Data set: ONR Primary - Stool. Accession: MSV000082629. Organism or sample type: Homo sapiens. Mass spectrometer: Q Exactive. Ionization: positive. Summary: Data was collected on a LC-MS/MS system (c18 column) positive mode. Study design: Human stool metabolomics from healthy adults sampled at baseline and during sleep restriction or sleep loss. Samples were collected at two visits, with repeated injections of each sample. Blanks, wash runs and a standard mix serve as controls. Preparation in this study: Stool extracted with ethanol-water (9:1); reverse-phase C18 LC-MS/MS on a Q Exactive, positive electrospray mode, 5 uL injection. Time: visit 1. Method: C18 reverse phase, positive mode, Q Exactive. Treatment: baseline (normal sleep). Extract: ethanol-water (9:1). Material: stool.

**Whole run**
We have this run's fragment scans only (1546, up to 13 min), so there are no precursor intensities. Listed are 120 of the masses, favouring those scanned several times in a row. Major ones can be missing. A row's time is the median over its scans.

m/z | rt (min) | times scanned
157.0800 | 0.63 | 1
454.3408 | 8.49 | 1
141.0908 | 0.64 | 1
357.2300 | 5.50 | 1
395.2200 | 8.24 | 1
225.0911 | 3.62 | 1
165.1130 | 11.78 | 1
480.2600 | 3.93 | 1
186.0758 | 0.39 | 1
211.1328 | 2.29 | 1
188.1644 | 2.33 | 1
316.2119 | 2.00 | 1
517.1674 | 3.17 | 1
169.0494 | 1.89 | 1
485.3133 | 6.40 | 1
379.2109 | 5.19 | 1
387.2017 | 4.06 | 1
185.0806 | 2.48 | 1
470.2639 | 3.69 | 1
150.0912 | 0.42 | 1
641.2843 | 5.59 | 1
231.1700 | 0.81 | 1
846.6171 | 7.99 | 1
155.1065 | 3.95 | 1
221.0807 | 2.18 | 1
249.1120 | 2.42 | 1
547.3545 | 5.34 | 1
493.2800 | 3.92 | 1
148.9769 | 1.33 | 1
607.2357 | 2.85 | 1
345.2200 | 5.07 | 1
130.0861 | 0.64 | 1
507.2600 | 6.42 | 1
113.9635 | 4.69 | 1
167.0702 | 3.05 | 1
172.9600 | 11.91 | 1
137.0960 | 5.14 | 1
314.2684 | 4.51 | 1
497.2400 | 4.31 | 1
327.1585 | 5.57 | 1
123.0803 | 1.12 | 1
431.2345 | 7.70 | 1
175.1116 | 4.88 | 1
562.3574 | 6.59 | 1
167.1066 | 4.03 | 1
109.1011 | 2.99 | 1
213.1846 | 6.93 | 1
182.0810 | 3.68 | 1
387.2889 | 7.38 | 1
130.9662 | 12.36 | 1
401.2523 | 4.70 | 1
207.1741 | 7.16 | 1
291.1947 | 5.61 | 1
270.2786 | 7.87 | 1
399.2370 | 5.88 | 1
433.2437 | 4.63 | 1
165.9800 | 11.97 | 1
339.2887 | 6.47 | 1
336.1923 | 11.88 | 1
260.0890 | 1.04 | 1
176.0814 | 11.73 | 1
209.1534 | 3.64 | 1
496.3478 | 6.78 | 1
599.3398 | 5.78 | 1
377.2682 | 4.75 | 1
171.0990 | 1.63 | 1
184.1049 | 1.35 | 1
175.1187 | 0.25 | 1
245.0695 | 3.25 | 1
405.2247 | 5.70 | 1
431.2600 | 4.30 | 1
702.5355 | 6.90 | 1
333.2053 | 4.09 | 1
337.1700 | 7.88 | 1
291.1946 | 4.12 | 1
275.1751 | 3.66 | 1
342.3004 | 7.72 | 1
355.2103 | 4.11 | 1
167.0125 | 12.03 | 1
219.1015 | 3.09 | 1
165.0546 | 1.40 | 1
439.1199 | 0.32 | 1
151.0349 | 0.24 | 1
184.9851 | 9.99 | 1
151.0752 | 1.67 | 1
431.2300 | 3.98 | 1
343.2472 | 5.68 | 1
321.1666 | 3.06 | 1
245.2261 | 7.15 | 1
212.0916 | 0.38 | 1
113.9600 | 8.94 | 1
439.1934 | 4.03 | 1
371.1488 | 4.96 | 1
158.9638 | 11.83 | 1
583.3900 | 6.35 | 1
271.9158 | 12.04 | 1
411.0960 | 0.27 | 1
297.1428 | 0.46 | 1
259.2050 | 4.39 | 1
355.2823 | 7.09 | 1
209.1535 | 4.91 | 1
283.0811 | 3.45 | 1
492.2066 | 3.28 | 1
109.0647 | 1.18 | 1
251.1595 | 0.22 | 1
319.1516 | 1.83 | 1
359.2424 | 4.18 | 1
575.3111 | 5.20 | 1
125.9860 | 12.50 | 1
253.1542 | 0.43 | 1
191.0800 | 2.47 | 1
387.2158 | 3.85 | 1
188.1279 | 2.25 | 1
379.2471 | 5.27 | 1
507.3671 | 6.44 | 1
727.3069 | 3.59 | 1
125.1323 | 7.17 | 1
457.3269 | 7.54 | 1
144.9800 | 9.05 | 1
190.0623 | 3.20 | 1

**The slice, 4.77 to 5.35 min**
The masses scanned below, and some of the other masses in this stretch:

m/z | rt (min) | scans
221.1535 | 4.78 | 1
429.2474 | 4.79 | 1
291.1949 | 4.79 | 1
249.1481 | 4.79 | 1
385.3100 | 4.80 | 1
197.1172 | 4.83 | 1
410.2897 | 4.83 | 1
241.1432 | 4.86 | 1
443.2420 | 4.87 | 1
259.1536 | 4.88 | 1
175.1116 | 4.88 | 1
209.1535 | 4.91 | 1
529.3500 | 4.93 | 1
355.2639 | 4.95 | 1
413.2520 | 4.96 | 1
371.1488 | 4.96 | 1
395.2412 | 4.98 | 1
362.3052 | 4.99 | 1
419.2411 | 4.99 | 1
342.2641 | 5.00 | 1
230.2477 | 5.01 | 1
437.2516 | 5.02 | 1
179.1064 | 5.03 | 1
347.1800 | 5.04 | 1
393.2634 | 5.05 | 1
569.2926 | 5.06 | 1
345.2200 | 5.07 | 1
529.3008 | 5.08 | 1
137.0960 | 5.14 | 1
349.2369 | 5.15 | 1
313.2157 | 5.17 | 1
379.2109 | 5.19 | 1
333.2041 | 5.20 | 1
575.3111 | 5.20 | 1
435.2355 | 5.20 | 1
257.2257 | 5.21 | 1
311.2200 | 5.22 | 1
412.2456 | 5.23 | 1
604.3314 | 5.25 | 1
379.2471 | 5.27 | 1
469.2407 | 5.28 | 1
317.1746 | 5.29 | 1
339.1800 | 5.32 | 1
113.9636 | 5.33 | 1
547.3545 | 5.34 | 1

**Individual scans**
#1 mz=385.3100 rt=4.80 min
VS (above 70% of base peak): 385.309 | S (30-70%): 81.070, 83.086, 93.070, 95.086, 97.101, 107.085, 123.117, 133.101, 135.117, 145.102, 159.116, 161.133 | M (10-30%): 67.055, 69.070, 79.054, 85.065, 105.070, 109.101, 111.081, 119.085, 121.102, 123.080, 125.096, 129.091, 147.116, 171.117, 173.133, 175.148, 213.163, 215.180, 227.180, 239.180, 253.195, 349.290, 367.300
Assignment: The ion is C26H41O2+. Confidence 1.00. Class: Steroids and steroid derivatives.
Assigned peaks:
  m/z 67.055 C5H7+
  m/z 69.070 C5H9+
  m/z 79.054 C6H7+
  m/z 81.070 C6H9+
  m/z 83.086 C6H11+
  m/z 85.065 C5H9O+
  m/z 93.070 C7H9+
  m/z 95.086 C7H11+
  m/z 97.101 C7H13+
  m/z 105.070 C8H9+
  m/z 107.085 C8H11+
  m/z 109.101 C8H13+
  m/z 111.081 C7H11O+
  m/z 119.085 C9H11+
  m/z 121.102 C9H13+
  m/z 123.080 C8H11O+
  m/z 123.117 C9H15+
  m/z 125.096 C8H13O+
  m/z 129.091 C7H13O2+
  m/z 133.101 C10H13+
  m/z 135.117 C10H15+
  m/z 145.102 C11H13+
  m/z 147.116 C11H15+
  m/z 159.116 C12H15+
  m/z 161.133 C12H17+
  m/z 171.117 C13H15+
  m/z 173.133 C13H17+
  m/z 175.148 C13H19+
  m/z 213.163 C16H21+
  m/z 215.180 C16H23+
  m/z 227.180 C17H23+
  m/z 239.180 C18H23+
  m/z 253.195 C19H25+
  m/z 349.290 C26H37+ (loss of 2 H2O)
  m/z 367.300 C26H39O+ (loss of H2O)
  m/z 385.309 C26H41O2+ precursor

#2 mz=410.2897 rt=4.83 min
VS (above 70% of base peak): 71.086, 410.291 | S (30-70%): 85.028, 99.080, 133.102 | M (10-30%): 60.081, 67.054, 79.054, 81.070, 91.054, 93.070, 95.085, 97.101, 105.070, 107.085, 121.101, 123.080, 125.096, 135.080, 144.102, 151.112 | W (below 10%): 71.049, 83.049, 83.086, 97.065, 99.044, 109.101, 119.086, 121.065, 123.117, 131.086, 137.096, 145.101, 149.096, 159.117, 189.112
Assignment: [M+H]+ of CAR 16:3;O, C23H39NO5 (rule-based lipid annotation).
Assigned peaks:
  m/z 60.081 C3H10N+
  m/z 67.054 C5H7+
  m/z 71.049 C4H7O+
  m/z 71.086 C5H11+
  m/z 79.054 C6H7+
  m/z 81.070 C6H9+
  m/z 83.049 C5H7O+
  m/z 83.086 C6H11+
  m/z 85.028 C4H5O2+
  m/z 91.054 C7H7+
  m/z 93.070 C7H9+
  m/z 95.085 C7H11+
  m/z 97.065 C6H9O+
  m/z 97.101 C7H13+
  m/z 99.044 C5H7O2+
  m/z 99.080 C6H11O+
  m/z 105.070 C8H9+
  m/z 107.085 C8H11+
  m/z 109.101 C8H13+
  m/z 119.086 C9H11+
  m/z 121.065 C8H9O+
  m/z 121.101 C9H13+
  m/z 123.080 C8H11O+
  m/z 123.117 C9H15+
  m/z 125.096 C8H13O+
  m/z 131.086 C10H11+
  m/z 133.102 C10H13+
  m/z 135.080 C9H11O+
  m/z 137.096 C9H13O+
  m/z 144.102 C7H14NO2+
  m/z 145.101 C11H13+
  m/z 149.096 C10H13O+
  m/z 151.112 C10H15O+
  m/z 159.117 C12H15+
  m/z 189.112 C9H17O4+
  m/z 410.291 C23H40NO5+ precursor

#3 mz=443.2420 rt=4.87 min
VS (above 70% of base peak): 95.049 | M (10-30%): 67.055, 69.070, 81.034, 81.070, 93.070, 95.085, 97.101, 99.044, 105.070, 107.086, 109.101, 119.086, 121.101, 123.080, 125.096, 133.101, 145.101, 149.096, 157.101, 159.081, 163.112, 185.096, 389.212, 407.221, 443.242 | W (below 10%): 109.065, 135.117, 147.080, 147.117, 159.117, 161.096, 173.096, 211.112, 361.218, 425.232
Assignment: The ion is C26H35O6+. Confidence 1.00.
Assigned peaks:
  m/z 67.055 C5H7+
  m/z 69.070 C5H9+
  m/z 81.034 C5H5O+
  m/z 81.070 C6H9+
  m/z 93.070 C7H9+
  m/z 95.049 C6H7O+
  m/z 95.085 C7H11+
  m/z 97.101 C7H13+
  m/z 99.044 C5H7O2+
  m/z 105.070 C8H9+
  m/z 107.086 C8H11+
  m/z 109.065 C7H9O+
  m/z 109.101 C8H13+
  m/z 119.086 C9H11+
  m/z 121.101 C9H13+
  m/z 123.080 C8H11O+
  m/z 125.096 C8H13O+
  m/z 133.101 C10H13+
  m/z 135.117 C10H15+
  m/z 145.101 C11H13+
  m/z 147.080 C10H11O+
  m/z 147.117 C11H15+
  m/z 149.096 C10H13O+
  m/z 157.101 C12H13+
  m/z 159.081 C11H11O+
  m/z 159.117 C12H15+
  m/z 161.096 C11H13O+
  m/z 163.112 C11H15O+
  m/z 173.096 C12H13O+
  m/z 185.096 C13H13O+
  m/z 211.112 C15H15O+
  m/z 389.212 C26H29O3+ (loss of 3 H2O)
  m/z 407.221 C26H31O4+ (loss of 2 H2O)
  m/z 425.232 C26H33O5+ (loss of H2O)
  m/z 443.242 C26H35O6+ precursor

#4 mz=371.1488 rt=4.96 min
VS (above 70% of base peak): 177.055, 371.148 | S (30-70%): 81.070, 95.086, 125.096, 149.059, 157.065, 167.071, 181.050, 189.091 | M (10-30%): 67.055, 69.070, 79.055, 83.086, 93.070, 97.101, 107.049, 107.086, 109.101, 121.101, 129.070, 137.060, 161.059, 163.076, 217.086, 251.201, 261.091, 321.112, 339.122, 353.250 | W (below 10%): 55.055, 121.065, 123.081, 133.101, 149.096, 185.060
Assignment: The ion is C21H23O6+. Confidence 1.00.
Assigned peaks:
  m/z 55.055 C4H7+
  m/z 67.055 C5H7+
  m/z 69.070 C5H9+
  m/z 79.055 C6H7+
  m/z 81.070 C6H9+
  m/z 83.086 C6H11+
  m/z 93.070 C7H9+
  m/z 95.086 C7H11+
  m/z 97.101 C7H13+
  m/z 107.049 C7H7O+
  m/z 107.086 C8H11+
  m/z 109.101 C8H13+
  m/z 121.065 C8H9O+
  m/z 121.101 C9H13+
  m/z 123.081 C8H11O+
  m/z 125.096 C8H13O+
  m/z 129.070 C10H9+
  m/z 133.101 C10H13+
  m/z 137.060 C8H9O2+
  m/z 149.059 C9H9O2+
  m/z 149.096 C10H13O+
  m/z 157.065 C11H9O+
  m/z 161.059 C10H9O2+
  m/z 163.076 C10H11O2+
  m/z 167.071 C9H11O3+
  m/z 177.055 C10H9O3+
  m/z 181.050 C9H9O4+
  m/z 185.060 C12H9O2+
  m/z 189.091 C12H13O2+
  m/z 217.086 C13H13O3+
  m/z 261.091 C18H13O2+
  m/z 321.112 C20H17O4+
  m/z 339.122 C20H19O5+ (loss of CH4O)
  m/z 371.148 C21H23O6+ precursor

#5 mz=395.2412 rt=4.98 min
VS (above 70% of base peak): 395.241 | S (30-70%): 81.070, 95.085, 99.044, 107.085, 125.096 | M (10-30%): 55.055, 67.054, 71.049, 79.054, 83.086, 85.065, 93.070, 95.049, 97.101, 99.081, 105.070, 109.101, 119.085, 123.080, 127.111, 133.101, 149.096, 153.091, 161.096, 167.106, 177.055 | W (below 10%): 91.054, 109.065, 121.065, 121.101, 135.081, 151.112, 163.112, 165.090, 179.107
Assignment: Best ion formula, uncertain: C22H35O6+. This ion alone may not settle the call. Confidence 0.90.
Assigned peaks:
  m/z 55.055 C4H7+
  m/z 67.054 C5H7+
  m/z 71.049 C4H7O+
  m/z 79.054 C6H7+
  m/z 81.070 C6H9+
  m/z 83.086 C6H11+
  m/z 85.065 C5H9O+
  m/z 91.054 C7H7+
  m/z 93.070 C7H9+
  m/z 95.049 C6H7O+
  m/z 95.085 C7H11+
  m/z 97.101 C7H13+
  m/z 99.044 C5H7O2+
  m/z 99.081 C6H11O+
  m/z 105.070 C8H9+
  m/z 107.085 C8H11+
  m/z 109.065 C7H9O+
  m/z 109.101 C8H13+
  m/z 119.085 C9H11+
  m/z 121.065 C8H9O+
  m/z 121.101 C9H13+
  m/z 123.080 C8H11O+
  m/z 125.096 C8H13O+
  m/z 127.111 C8H15O+
  m/z 133.101 C10H13+
  m/z 135.081 C9H11O+
  m/z 149.096 C10H13O+
  m/z 151.112 C10H15O+
  m/z 153.091 C9H13O2+
  m/z 161.096 C11H13O+
  m/z 163.112 C11H15O+
  m/z 165.090 C10H13O2+
  m/z 167.106 C10H15O2+
  m/z 177.055 C10H9O3+
  m/z 179.107 C11H15O2+
  m/z 395.241 C22H35O6+ precursor

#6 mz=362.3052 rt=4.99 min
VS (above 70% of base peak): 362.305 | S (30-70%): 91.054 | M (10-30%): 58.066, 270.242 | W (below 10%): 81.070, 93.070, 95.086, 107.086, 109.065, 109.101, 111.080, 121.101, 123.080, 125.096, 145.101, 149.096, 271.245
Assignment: The ion is C23H40NO2+. Confidence 1.00. Class: Benzene and substituted derivatives.
Assigned peaks:
  m/z 58.066 C3H8N+
  m/z 81.070 C6H9+
  m/z 91.054 C7H7+
  m/z 93.070 C7H9+
  m/z 95.086 C7H11+
  m/z 107.086 C8H11+
  m/z 109.065 C7H9O+
  m/z 109.101 C8H13+
  m/z 111.080 C7H11O+
  m/z 121.101 C9H13+
  m/z 123.080 C8H11O+
  m/z 125.096 C8H13O+
  m/z 145.101 C11H13+
  m/z 149.096 C10H13O+
  m/z 270.242 C16H32NO2+ (loss of C7H8)
  m/z 362.305 C23H40NO2+ precursor

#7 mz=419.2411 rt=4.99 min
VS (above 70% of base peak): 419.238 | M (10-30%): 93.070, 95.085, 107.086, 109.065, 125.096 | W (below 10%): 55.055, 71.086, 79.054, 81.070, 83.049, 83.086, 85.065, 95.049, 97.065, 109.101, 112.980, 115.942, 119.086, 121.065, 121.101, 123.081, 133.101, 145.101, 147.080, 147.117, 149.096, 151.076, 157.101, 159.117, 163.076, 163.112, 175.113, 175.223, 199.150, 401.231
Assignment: Formula only (level 4): C22H36O6, [M+Na]+.
Assigned peaks:
  m/z 55.055 C4H7+
  m/z 71.086 C5H11+
  m/z 79.054 C6H7+
  m/z 81.070 C6H9+
  m/z 83.049 C5H7O+
  m/z 83.086 C6H11+
  m/z 85.065 C5H9O+
  m/z 93.070 C7H9+
  m/z 95.049 C6H7O+
  m/z 95.085 C7H11+
  m/z 97.065 C6H9O+
  m/z 107.086 C8H11+
  m/z 109.065 C7H9O+
  m/z 109.101 C8H13+
  m/z 119.086 C9H11+
  m/z 121.065 C8H9O+
  m/z 121.101 C9H13+
  m/z 123.081 C8H11O+
  m/z 125.096 C8H13O+
  m/z 133.101 C10H13+
  m/z 145.101 C11H13+
  m/z 147.080 C10H11O+
  m/z 147.117 C11H15+
  m/z 149.096 C10H13O+
  m/z 151.076 C9H11O2+
  m/z 157.101 C12H13+
  m/z 159.117 C12H15+
  m/z 163.076 C10H11O2+
  m/z 163.112 C11H15O+
  m/z 419.238 C22H36NaO6+ precursor

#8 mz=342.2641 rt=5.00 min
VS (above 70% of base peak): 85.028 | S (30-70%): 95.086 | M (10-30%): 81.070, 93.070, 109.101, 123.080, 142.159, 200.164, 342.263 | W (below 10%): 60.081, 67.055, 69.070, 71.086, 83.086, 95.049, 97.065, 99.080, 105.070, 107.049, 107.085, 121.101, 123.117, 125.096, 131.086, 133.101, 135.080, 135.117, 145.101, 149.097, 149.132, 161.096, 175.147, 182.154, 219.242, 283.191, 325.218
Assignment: Lipid: CAR 12:1 (C19H35NO4, [M+H]+).
Assigned peaks:
  m/z 60.081 C3H10N+
  m/z 67.055 C5H7+
  m/z 69.070 C5H9+
  m/z 71.086 C5H11+
  m/z 81.070 C6H9+
  m/z 83.086 C6H11+
  m/z 85.028 C4H5O2+
  m/z 93.070 C7H9+
  m/z 95.049 C6H7O+
  m/z 95.086 C7H11+
  m/z 97.065 C6H9O+
  m/z 99.080 C6H11O+
  m/z 105.070 C8H9+
  m/z 107.049 C7H7O+
  m/z 107.085 C8H11+
  m/z 109.101 C8H13+
  m/z 121.101 C9H13+
  m/z 123.080 C8H11O+
  m/z 123.117 C9H15+
  m/z 125.096 C8H13O+
  m/z 131.086 C10H11+
  m/z 133.101 C10H13+
  m/z 135.080 C9H11O+
  m/z 135.117 C10H15+
  m/z 142.159 C9H20N+
  m/z 145.101 C11H13+
  m/z 149.097 C10H13O+
  m/z 149.132 C11H17+
  m/z 161.096 C11H13O+
  m/z 175.147 C13H19+
  m/z 182.154 C11H20NO+
  m/z 200.164 C11H22NO2+
  m/z 283.191 C16H27O4+ (loss of C3H9N)
  m/z 342.263 C19H36NO4+ precursor

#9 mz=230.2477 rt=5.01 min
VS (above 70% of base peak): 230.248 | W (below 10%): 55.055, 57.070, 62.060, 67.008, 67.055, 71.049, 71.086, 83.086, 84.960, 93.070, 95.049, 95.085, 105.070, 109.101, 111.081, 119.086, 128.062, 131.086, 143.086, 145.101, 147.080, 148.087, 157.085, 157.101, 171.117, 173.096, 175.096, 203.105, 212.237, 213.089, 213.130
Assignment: Ion C14H32NO+, likely [M+H]+ of C14H31NO; structure open. Confidence 0.78.
Assigned peaks:
  m/z 55.055 C4H7+
  m/z 57.070 C4H9+
  m/z 62.060 C2H8NO+
  m/z 67.055 C5H7+
  m/z 71.049 C4H7O+
  m/z 71.086 C5H11+
  m/z 83.086 C6H11+
  m/z 95.085 C7H11+
  m/z 109.101 C8H13+
  m/z 212.237 C14H30N+ (loss of H2O)
  m/z 230.248 C14H32NO+ precursor

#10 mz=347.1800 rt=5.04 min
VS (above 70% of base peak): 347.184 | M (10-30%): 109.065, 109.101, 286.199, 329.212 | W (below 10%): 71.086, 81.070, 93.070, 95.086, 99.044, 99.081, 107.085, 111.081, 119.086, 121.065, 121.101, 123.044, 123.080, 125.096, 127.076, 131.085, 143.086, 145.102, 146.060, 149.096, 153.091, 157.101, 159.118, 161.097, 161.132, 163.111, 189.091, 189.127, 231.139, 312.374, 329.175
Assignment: By mass alone: 161.132 C12H17+, 157.101 C12H13+, 149.096 C10H13O+, 145.102 C11H13+, 143.086 C11H11+, 131.085 C10H11+, 127.076 C7H11O2+, 125.096 C8H13O+, 123.080 C8H11O+, 123.044 C7H7O2+, 121.101 C9H13+, 121.065 C8H9O+, 119.086 C9H11+, 111.081 C7H11O+, 109.101 C8H13+, 109.065 C7H9O+, 107.085 C8H11+, 99.081 C6H11O+, 99.044 C5H7O2+, 95.086 C7H11+, 93.070 C7H9+, 81.070 C6H9+, 71.086 C5H11+. Formula: undetermined. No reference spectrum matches.

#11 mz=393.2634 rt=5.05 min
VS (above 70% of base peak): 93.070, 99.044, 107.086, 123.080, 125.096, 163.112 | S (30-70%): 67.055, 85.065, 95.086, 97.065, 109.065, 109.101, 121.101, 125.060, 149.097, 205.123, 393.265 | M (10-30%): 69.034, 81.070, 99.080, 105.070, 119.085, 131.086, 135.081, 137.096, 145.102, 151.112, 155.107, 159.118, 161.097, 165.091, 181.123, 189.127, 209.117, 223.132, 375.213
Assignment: The ion is C23H37O5+. Confidence 0.98.
Assigned peaks:
  m/z 67.055 C5H7+
  m/z 69.034 C4H5O+
  m/z 81.070 C6H9+
  m/z 85.065 C5H9O+
  m/z 93.070 C7H9+
  m/z 95.086 C7H11+
  m/z 97.065 C6H9O+
  m/z 99.044 C5H7O2+
  m/z 99.080 C6H11O+
  m/z 105.070 C8H9+
  m/z 107.086 C8H11+
  m/z 109.065 C7H9O+
  m/z 109.101 C8H13+
  m/z 119.085 C9H11+
  m/z 121.101 C9H13+
  m/z 123.080 C8H11O+
  m/z 125.060 C7H9O2+
  m/z 125.096 C8H13O+
  m/z 131.086 C10H11+
  m/z 135.081 C9H11O+
  m/z 137.096 C9H13O+
  m/z 145.102 C11H13+
  m/z 149.097 C10H13O+
  m/z 151.112 C10H15O+
  m/z 155.107 C9H15O2+
  m/z 159.118 C12H15+
  m/z 161.097 C11H13O+
  m/z 163.112 C11H15O+
  m/z 165.091 C10H13O2+
  m/z 181.123 C11H17O2+
  m/z 189.127 C13H17O+
  m/z 205.123 C13H17O2+
  m/z 209.117 C12H17O3+
  m/z 393.265 C23H37O5+ precursor

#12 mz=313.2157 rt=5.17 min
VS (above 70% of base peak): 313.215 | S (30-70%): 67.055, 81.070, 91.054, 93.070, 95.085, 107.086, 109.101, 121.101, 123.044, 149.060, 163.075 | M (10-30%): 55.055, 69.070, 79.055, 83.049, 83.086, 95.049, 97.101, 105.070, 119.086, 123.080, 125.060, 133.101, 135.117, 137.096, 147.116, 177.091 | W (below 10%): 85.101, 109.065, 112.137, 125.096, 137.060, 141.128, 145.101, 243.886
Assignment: The ion is C21H29O2+. Confidence 0.99.
Assigned peaks:
  m/z 55.055 C4H7+
  m/z 67.055 C5H7+
  m/z 69.070 C5H9+
  m/z 79.055 C6H7+
  m/z 81.070 C6H9+
  m/z 83.049 C5H7O+
  m/z 83.086 C6H11+
  m/z 85.101 C6H13+
  m/z 91.054 C7H7+
  m/z 93.070 C7H9+
  m/z 95.049 C6H7O+
  m/z 95.085 C7H11+
  m/z 97.101 C7H13+
  m/z 105.070 C8H9+
  m/z 107.086 C8H11+
  m/z 109.065 C7H9O+
  m/z 109.101 C8H13+
  m/z 119.086 C9H11+
  m/z 121.101 C9H13+
  m/z 123.044 C7H7O2+
  m/z 123.080 C8H11O+
  m/z 125.060 C7H9O2+
  m/z 125.096 C8H13O+
  m/z 133.101 C10H13+
  m/z 135.117 C10H15+
  m/z 137.060 C8H9O2+
  m/z 137.096 C9H13O+
  m/z 141.128 C9H17O+
  m/z 145.101 C11H13+
  m/z 147.116 C11H15+
  m/z 149.060 C9H9O2+
  m/z 163.075 C10H11O2+
  m/z 177.091 C11H13O2+
  m/z 313.215 C21H29O2+ precursor

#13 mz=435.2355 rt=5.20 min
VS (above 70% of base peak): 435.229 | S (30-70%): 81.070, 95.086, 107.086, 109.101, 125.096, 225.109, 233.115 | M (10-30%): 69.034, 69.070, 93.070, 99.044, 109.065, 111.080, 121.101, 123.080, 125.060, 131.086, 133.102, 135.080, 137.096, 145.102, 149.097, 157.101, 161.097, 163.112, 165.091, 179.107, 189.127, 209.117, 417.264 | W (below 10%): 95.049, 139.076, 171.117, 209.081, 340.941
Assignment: By mass alone: 171.117 C13H15+, 165.091 C10H13O2+, 163.112 C11H15O+, 157.101 C12H13+, 145.102 C11H13+, 139.076 C8H11O2+, 137.096 C9H13O+, 135.080 C9H11O+, 133.102 C10H13+, 131.086 C10H11+, 125.096 C8H13O+, 125.060 C7H9O2+, 123.080 C8H11O+, 121.101 C9H13+, 111.080 C7H11O+, 109.101 C8H13+, 109.065 C7H9O+, 107.086 C8H11+, 99.044 C5H7O2+, 95.086 C7H11+, 95.049 C6H7O+, 93.070 C7H9+, 81.070 C6H9+, 69.070 C5H9+, 69.034 C4H5O+. Formula: undetermined. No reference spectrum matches. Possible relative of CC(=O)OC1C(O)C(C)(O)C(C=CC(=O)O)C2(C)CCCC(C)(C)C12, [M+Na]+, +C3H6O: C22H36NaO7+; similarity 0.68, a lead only.

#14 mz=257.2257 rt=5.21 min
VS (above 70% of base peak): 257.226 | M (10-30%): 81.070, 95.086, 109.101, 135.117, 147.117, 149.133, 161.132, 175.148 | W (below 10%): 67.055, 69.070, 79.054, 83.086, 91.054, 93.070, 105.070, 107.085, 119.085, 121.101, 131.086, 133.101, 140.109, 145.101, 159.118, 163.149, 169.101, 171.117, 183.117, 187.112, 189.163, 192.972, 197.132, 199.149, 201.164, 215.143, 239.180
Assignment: The ion is C19H29+. Confidence 1.00. Class: Steroids and steroid derivatives.
Possible structures (probability):
  Androstane-3,17-diol, CC12CCC3C(CCC4CC(O)CCC43C)C1CCC2O as [M+H-2H2O]+ (12%)
  CC12CCCC1C1CC=C3CC(O)CCC3(C)C1CC2 as [M+H-H2O]+ (9%)
  CC12CCCC=C1CCC1C2CCC2(C)C(O)CCC12 as [M+H-H2O]+ (9%)
  other (70%)
Assigned peaks:
  m/z 67.055 C5H7+
  m/z 69.070 C5H9+
  m/z 79.054 C6H7+
  m/z 81.070 C6H9+
  m/z 83.086 C6H11+
  m/z 91.054 C7H7+
  m/z 93.070 C7H9+
  m/z 95.086 C7H11+
  m/z 105.070 C8H9+
  m/z 107.085 C8H11+
  m/z 109.101 C8H13+
  m/z 119.085 C9H11+
  m/z 121.101 C9H13+
  m/z 131.086 C10H11+
  m/z 133.101 C10H13+
  m/z 135.117 C10H15+
  m/z 145.101 C11H13+
  m/z 147.117 C11H15+
  m/z 149.133 C11H17+
  m/z 159.118 C12H15+ (loss of C7H14)
  m/z 161.132 C12H17+ (loss of C7H12)
  m/z 163.149 C12H19+ (loss of C7H10)
  m/z 171.117 C13H15+ (loss of C6H14)
  m/z 175.148 C13H19+ (loss of C6H10)
  m/z 189.163 C14H21+ (loss of C5H8)
  m/z 201.164 C15H21+ (loss of C4H8)
  m/z 257.226 C19H29+ precursor

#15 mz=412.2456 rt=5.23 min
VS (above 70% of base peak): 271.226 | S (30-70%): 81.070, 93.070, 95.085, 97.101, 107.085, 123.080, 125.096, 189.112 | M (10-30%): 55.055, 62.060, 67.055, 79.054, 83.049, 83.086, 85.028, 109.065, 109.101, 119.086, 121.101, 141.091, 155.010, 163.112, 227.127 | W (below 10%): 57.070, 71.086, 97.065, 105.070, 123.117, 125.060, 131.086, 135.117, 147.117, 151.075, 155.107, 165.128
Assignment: Level 3: LPE 13:0 | C18H38NO7P | [M+H]+.
Assigned peaks:
  m/z 55.055 C4H7+
  m/z 57.070 C4H9+
  m/z 62.060 C2H8NO+
  m/z 67.055 C5H7+
  m/z 71.086 C5H11+
  m/z 79.054 C6H7+
  m/z 81.070 C6H9+
  m/z 83.049 C5H7O+
  m/z 83.086 C6H11+
  m/z 85.028 C4H5O2+
  m/z 93.070 C7H9+
  m/z 95.085 C7H11+
  m/z 97.065 C6H9O+
  m/z 97.101 C7H13+
  m/z 105.070 C8H9+
  m/z 107.085 C8H11+
  m/z 109.065 C7H9O+
  m/z 109.101 C8H13+
  m/z 119.086 C9H11+
  m/z 121.101 C9H13+
  m/z 123.080 C8H11O+
  m/z 123.117 C9H15+
  m/z 125.060 C7H9O2+
  m/z 125.096 C8H13O+
  m/z 131.086 C10H11+
  m/z 135.117 C10H15+
  m/z 141.091 C8H13O2+
  m/z 147.117 C11H15+
  m/z 151.075 C9H11O2+
  m/z 155.010 C3H8O5P+
  m/z 155.107 C9H15O2+
  m/z 163.112 C11H15O+
  m/z 165.128 C11H17O+
  m/z 189.112 C9H17O4+
  m/z 271.226 C16H31O3+

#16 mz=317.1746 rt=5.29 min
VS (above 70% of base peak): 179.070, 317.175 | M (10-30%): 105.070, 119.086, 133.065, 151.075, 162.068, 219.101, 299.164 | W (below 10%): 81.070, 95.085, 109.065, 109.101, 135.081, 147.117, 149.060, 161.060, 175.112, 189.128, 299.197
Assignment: The ion is C19H25O4+. Confidence 0.99.
Assigned peaks:
  m/z 81.070 C6H9+
  m/z 95.085 C7H11+
  m/z 105.070 C8H9+
  m/z 109.065 C7H9O+
  m/z 109.101 C8H13+
  m/z 119.086 C9H11+
  m/z 133.065 C9H9O+
  m/z 135.081 C9H11O+
  m/z 147.117 C11H15+
  m/z 149.060 C9H9O2+
  m/z 151.075 C9H11O2+
  m/z 161.060 C10H9O2+
  m/z 162.068 C10H10O2+•
  m/z 175.112 C12H15O+
  m/z 179.070 C10H11O3+
  m/z 189.128 C13H17O+
  m/z 219.101 C13H15O3+ (loss of C6H10O)
  m/z 299.164 C19H23O3+ (loss of H2O)
  m/z 317.175 C19H25O4+ precursor

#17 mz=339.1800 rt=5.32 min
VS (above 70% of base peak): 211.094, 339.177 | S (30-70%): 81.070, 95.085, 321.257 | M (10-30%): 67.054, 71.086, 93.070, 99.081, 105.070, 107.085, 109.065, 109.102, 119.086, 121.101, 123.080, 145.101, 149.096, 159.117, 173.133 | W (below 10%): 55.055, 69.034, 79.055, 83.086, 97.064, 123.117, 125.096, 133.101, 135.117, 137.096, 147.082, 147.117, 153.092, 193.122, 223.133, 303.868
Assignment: Mass differences fit C6H12O6 to 159.117. By mass alone: 173.133 C13H17+, 159.117 C12H15+, 149.096 C10H13O+, 147.117 C11H15+, 145.101 C11H13+, 137.096 C9H13O+, 135.117 C10H15+, 133.101 C10H13+, 125.096 C8H13O+, 123.117 C9H15+, 123.080 C8H11O+, 121.101 C9H13+, 119.086 C9H11+, 109.102 C8H13+, 109.065 C7H9O+, 107.085 C8H11+, 105.070 C8H9+, 99.081 C6H11O+, 95.085 C7H11+, 93.070 C7H9+, 83.086 C6H11+, 81.070 C6H9+, 79.055 C6H7+, 71.086 C5H11+, 69.034 C4H5O+, 67.054 C5H7+. Formula: undetermined. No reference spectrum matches.

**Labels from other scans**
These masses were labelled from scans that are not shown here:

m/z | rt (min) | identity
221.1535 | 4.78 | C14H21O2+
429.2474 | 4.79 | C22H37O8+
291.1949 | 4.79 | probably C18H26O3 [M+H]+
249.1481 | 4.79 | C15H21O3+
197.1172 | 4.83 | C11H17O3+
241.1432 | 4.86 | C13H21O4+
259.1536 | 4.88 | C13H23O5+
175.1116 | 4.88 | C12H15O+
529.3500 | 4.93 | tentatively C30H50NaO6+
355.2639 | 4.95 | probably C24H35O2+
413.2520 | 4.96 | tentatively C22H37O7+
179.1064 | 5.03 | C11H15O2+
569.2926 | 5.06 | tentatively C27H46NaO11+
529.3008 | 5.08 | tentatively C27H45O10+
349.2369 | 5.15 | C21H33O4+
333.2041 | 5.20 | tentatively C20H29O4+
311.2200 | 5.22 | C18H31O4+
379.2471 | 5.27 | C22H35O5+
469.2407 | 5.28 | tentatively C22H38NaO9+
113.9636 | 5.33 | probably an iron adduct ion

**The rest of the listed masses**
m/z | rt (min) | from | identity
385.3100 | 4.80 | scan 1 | C26H41O2+
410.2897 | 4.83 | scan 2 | CAR 16:3;O, C23H39NO5 [M+H]+
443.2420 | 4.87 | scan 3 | C26H35O6+
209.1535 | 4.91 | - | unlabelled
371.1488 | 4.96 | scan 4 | C21H23O6+
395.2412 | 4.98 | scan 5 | tentatively C22H35O6+
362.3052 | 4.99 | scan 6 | C23H40NO2+
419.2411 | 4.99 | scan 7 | probably C22H36O6 [M+Na]+
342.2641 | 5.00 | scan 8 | CAR 12:1, C19H35NO4 [M+H]+
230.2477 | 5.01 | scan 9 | probably C14H31NO [M+H]+
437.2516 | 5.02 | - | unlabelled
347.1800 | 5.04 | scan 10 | unlabelled
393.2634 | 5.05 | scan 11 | C23H37O5+
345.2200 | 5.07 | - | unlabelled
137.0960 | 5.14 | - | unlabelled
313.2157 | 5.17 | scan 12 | C21H29O2+
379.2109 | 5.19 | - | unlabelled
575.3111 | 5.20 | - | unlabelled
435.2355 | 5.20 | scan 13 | unlabelled
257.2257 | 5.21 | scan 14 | C19H29+
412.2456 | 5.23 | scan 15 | LPE 13:0, C18H38NO7P [M+H]+
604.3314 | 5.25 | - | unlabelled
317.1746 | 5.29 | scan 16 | C19H25O4+
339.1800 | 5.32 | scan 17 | unlabelled
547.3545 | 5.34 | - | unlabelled